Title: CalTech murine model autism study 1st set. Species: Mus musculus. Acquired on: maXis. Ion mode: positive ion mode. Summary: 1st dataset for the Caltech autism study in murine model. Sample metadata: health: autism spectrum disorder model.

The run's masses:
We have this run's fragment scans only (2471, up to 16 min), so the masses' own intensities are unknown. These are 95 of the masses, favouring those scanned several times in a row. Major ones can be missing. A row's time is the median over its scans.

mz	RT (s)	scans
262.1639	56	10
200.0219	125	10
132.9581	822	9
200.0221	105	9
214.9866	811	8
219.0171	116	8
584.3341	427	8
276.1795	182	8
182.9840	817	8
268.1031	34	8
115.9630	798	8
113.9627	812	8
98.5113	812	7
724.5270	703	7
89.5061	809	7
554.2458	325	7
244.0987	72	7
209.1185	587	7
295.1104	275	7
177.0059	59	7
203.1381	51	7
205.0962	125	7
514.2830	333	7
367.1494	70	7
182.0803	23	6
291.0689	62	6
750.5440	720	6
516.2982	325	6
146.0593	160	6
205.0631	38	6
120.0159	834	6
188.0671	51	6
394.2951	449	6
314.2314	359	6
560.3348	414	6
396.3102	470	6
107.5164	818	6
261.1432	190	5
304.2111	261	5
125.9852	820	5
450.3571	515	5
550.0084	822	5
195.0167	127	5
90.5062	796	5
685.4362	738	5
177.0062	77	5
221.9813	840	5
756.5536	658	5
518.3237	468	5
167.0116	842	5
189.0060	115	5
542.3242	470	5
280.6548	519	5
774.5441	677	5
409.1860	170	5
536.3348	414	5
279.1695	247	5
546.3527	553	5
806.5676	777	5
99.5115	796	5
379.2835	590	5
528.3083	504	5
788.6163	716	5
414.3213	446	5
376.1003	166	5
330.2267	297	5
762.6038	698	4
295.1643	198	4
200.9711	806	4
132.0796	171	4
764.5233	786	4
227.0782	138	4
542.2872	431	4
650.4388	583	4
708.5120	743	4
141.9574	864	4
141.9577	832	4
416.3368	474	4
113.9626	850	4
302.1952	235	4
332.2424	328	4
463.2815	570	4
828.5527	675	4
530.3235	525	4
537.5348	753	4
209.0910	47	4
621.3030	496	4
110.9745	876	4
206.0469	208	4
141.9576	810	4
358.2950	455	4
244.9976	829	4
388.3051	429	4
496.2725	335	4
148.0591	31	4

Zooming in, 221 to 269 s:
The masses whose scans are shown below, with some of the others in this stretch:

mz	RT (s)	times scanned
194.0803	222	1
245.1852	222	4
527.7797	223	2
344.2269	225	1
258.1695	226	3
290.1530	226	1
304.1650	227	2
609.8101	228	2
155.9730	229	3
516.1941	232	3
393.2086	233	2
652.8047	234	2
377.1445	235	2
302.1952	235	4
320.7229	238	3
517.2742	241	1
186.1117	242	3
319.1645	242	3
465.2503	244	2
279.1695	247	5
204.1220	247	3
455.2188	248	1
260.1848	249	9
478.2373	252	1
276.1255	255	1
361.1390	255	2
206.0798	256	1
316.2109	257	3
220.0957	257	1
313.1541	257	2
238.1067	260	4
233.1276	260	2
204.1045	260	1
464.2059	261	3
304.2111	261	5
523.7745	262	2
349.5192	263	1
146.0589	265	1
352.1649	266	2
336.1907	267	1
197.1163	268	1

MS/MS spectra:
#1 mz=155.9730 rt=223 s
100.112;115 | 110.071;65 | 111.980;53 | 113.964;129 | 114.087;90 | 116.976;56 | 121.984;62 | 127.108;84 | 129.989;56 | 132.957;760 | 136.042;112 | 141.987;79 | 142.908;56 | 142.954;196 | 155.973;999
Likely inorganic or metal-containing ion. A better scan would help confirm this.

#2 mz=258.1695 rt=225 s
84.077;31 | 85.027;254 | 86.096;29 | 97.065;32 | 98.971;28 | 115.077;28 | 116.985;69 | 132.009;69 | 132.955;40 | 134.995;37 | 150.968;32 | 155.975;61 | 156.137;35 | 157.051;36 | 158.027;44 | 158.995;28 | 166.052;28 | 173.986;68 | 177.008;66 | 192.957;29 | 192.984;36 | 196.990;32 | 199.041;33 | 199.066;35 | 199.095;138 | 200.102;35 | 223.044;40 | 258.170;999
Neutral losses: C3H9N to 199.095. Low-mass fragments fit 97.065 C6H9O+, 86.096 C5H12N+. Ranked ion formulas (unconfirmed): C13H24NO4+, score 0.14.

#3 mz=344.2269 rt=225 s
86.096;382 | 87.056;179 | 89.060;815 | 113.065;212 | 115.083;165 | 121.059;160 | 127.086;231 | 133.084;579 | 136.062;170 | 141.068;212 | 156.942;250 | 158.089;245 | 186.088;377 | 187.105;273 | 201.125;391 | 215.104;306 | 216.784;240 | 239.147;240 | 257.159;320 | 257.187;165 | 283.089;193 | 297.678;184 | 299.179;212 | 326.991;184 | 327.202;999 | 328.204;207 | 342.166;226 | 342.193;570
Tentative composition C14H34NO8+. Some main peaks are unassigned, so the spectrum may be mixed.

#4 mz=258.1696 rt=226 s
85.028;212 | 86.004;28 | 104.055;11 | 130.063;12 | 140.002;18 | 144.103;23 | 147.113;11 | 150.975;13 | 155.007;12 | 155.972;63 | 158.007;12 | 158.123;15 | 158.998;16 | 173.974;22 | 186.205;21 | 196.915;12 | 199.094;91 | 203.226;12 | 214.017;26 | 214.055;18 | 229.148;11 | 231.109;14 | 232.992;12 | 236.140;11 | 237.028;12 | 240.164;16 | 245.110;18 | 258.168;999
The ion is C13H24NO4+.
Assigned peaks: 258.168 C13H24NO4+ precursor | 199.094 C10H15O4+ (loss of C3H9N) | 85.028 C4H5O2+ (loss of C9H19NO2)

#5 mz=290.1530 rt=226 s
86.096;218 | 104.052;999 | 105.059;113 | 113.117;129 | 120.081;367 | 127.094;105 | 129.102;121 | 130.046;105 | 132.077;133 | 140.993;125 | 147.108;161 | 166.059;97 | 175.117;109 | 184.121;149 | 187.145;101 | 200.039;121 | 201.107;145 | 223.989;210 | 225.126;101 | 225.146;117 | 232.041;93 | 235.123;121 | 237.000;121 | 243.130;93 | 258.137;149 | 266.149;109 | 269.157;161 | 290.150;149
Low-mass fragments fit 120.081 C8H10N+, 86.096 C5H12N+. Ranked ion formulas (unconfirmed): C12H24N3O3S+, score 0.09.

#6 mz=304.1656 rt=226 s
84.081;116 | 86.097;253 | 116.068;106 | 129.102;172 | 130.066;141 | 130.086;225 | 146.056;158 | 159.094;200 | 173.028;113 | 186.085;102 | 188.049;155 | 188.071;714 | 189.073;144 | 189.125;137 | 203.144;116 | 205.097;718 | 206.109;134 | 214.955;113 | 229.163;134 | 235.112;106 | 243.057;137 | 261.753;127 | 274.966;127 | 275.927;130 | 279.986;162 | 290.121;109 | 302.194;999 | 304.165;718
Tentative composition C16H22N3O3+.

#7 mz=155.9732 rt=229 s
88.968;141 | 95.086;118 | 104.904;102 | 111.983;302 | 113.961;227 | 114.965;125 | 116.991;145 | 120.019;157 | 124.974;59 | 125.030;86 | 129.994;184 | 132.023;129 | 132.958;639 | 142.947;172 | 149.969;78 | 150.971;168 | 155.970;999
Likely inorganic or metal-containing ion. A better scan would help confirm this.

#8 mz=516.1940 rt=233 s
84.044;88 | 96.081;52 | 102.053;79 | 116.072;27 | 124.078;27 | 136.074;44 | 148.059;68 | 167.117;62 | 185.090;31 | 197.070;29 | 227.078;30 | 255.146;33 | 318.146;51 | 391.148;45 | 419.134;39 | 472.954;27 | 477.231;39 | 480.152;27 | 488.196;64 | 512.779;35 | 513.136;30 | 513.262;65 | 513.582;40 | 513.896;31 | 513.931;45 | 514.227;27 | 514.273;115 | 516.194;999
Neutral losses: CO to 488.196. Low-mass fragments fit 96.081 C6H10N+, 84.044 C4H6NO+.

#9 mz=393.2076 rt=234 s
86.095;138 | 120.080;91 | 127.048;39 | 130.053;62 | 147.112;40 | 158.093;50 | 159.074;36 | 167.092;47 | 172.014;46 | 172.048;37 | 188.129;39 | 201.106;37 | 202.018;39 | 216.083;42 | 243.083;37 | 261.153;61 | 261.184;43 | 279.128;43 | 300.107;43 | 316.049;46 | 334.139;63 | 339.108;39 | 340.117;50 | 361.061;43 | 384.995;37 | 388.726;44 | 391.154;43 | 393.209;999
Low-mass fragments fit 120.080 C8H10N+, 86.095 C5H12N+.

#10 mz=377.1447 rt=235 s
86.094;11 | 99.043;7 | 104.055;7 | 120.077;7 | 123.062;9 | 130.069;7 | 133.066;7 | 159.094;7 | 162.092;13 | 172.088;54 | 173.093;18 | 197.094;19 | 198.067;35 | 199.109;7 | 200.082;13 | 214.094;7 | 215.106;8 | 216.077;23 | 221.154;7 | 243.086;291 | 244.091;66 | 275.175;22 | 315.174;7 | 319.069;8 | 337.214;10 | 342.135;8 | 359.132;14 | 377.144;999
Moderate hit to Riboflavin, Cc1cc2nc3c(=O)[nH]c(=O)nc-3n(CC(O)C(O)C(O)CO)c2cc1C; C17H20N4O6 as [M+H]+. The formula is firmer than the structure. (Pteridines and derivatives).
Assigned peaks: 377.144 C17H21N4O6+ precursor | 359.132 C17H19N4O5+ (loss of H2O) | 198.067 C13H10O2+• | 172.088 C12H12O+• | 99.043 C5H7O2+

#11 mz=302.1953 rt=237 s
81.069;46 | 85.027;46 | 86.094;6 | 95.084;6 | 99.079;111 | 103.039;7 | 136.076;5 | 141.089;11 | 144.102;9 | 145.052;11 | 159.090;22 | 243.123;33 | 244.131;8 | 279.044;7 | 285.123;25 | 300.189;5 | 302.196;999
CAR 8:1;O, C15H27NO5, [M+H]+; acylcarnitine by its class-specific fragments.
Assigned peaks: 302.196 C15H28NO5+ precursor | 243.123 C12H19O5+ (loss of C3H9N) | 144.102 C7H14NO2+ (loss of C8H14O3) | 141.089 C8H13O2+ (loss of C7H15NO3) | 103.039 C4H7O3+ (loss of C11H21NO2) | 99.079 C6H11O+ | 95.084 C7H11+ | 85.027 C4H5O2+ | 81.069 C6H9+

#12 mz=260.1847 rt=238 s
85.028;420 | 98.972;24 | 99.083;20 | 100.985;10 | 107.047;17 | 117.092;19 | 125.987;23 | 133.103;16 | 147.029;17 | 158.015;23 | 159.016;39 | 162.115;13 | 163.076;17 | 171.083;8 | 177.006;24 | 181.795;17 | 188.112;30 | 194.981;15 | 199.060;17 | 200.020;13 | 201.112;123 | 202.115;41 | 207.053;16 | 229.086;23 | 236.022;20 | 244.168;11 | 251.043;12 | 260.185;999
The ion is C13H26NO4+. Class: Fatty Acyls.
Assigned peaks: 260.185 C13H26NO4+ precursor | 201.112 C10H17O4+ (loss of C3H9N) | 85.028 C4H5O2+ (loss of C9H21NO2)

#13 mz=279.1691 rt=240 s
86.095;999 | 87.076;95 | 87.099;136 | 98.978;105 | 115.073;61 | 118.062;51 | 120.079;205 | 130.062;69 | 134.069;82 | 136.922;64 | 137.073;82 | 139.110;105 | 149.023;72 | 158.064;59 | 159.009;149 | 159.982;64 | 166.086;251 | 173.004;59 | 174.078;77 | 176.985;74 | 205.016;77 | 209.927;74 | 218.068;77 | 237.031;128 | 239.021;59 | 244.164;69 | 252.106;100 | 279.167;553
C15H23N2O3+; most likely C15H22N2O3 as [M+H]+. No structure assigned. Class: Carboxylic acids and derivatives.
Assigned peaks: 279.167 C15H23N2O3+ precursor | 166.086 C9H12NO2+ (loss of C6H11NO) | 149.023 C8H5O3+ (loss of C7H18N2) | 139.110 C9H15O+ (loss of C6H8N2O2) | 120.079 C8H10N+ (loss of C7H13NO3) | 115.073 C6H11O2+ (loss of C9H12N2O) | 86.095 C5H12N+ (loss of C10H11NO3)
Ranked candidates for C15H22N2O3 [M+H]+: 0.15 H-Leu-Phe-OH, CC(C)CC(N)C(=O)NC(Cc1ccccc1)C(=O)O | 0.04 H-Ile-Phe, CCC(C)C(N)C(=O)NC(Cc1ccccc1)C(=O)O | 0.81 none of these

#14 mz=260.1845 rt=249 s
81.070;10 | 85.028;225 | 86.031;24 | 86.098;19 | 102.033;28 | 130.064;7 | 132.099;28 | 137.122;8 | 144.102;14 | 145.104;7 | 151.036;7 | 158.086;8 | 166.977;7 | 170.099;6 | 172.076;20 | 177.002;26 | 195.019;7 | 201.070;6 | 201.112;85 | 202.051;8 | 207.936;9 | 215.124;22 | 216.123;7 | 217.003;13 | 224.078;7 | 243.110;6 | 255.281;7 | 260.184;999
The ion is C13H26NO4+.
Assigned peaks: 260.184 C13H26NO4+ precursor | 102.033 C7H4N+ | 85.028 C4H5O2+ (loss of C9H21NO2) | 81.070 C6H9+ (loss of C7H17NO4)

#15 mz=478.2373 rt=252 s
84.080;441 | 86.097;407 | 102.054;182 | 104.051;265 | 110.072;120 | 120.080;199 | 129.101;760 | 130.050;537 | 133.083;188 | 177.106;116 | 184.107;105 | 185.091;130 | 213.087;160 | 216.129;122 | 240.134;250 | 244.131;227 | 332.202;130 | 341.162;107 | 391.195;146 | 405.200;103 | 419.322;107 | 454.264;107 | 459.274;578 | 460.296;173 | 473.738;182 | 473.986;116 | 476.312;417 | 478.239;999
Low-mass fragments fit 130.050 C5H8NO3+, 120.080 C8H10N+, 102.054 C4H8NO2+, 86.097 C5H12N+, 84.080 C5H10N+.

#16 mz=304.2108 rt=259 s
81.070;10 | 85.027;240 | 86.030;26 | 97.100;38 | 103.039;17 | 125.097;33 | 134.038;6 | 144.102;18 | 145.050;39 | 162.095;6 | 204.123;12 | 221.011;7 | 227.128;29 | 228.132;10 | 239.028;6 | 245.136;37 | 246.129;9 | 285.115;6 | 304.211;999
Level 3: CAR 8:0;O | C15H29NO5 | [M+H]+.
Assigned peaks: 304.211 C15H30NO5+ precursor | 245.136 C12H21O5+ (loss of C3H9N) | 204.123 C9H18NO4+ (loss of C6H12O) | 144.102 C7H14NO2+ (loss of C8H16O3) | 103.039 C4H7O3+ | 97.100 C7H13+ | 85.027 C4H5O2+ | 81.070 C6H9+

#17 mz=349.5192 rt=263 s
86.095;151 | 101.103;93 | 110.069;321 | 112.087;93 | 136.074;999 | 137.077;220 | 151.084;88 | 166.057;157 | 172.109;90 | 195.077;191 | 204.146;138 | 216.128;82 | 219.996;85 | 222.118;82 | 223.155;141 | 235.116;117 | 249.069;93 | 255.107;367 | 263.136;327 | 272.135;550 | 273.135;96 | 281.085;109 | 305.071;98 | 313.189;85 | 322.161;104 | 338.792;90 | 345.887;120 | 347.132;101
Low-mass fragments fit 86.095 C5H12N+.

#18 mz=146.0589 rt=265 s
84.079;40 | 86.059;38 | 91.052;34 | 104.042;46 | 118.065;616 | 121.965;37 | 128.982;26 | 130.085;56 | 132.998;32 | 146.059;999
The ion is C9H8NO+. Class: Indoles and derivatives.
Assigned peaks: 146.059 C9H8NO+ precursor | 118.065 C8H8N+ (loss of CO)

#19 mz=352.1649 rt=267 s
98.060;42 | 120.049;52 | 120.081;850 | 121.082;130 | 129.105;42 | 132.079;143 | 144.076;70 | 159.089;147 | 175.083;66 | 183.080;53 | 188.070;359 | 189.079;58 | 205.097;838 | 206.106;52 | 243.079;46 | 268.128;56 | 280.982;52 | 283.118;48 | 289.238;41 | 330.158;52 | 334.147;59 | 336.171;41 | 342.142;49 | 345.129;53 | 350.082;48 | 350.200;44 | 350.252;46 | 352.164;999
[M+H]+ of C20H21N3O3. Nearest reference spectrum H-phe-trp-oh, NC(Cc1ccccc1)C(=O)NC(Cc1c[nH]c2ccccc12)C(=O)O; the fit is partial, so an isomer is as likely. Compound class: Organic acids and derivatives / Carboxylic acids and derivatives.
Assigned peaks: 352.164 C20H22N3O3+ precursor | 205.097 C11H13N2O2+ (loss of C9H9NO) | 188.070 C11H10NO2+ (loss of C9H12N2O) | 144.076 C5H10N3O2+ | 132.079 C9H10N+ | 120.081 C8H10N+

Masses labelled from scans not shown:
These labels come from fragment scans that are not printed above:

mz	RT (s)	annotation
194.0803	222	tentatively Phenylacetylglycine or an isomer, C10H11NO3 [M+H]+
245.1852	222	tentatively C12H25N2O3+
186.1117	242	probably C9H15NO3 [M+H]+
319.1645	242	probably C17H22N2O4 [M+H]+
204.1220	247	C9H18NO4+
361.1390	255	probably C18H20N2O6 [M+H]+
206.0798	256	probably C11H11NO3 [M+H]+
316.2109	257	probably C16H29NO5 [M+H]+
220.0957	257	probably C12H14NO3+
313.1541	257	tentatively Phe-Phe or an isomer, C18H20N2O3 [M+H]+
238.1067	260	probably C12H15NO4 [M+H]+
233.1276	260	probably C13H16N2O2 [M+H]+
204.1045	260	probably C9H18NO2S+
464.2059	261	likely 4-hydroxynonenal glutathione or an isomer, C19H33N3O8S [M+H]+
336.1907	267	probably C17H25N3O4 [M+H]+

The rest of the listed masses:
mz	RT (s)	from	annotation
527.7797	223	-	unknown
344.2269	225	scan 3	tentatively C14H34NO8+ (the spectrum may be mixed)
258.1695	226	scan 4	C13H24NO4+
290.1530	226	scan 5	unknown
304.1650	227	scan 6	tentatively C16H22N3O3+
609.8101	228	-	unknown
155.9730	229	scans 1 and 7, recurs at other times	probably an inorganic or metal-containing ion (perhaps background, or a peak's tail)
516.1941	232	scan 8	unknown
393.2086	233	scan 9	unknown
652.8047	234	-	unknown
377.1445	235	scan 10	tentatively Riboflavin or an isomer, C17H20N4O6 [M+H]+
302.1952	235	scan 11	CAR 8:1;O, C15H27NO5 [M+H]+
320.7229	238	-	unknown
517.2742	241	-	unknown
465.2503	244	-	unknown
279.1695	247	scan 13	probably C15H22N2O3 [M+H]+
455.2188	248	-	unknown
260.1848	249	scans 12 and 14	C13H26NO4+
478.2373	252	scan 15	unknown
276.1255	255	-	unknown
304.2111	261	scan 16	CAR 8:0;O, C15H29NO5 [M+H]+
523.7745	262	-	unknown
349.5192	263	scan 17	unknown
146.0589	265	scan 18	C9H8NO+
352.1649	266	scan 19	tentatively H-phe-trp-oh or an isomer, C20H21N3O3 [M+H]+
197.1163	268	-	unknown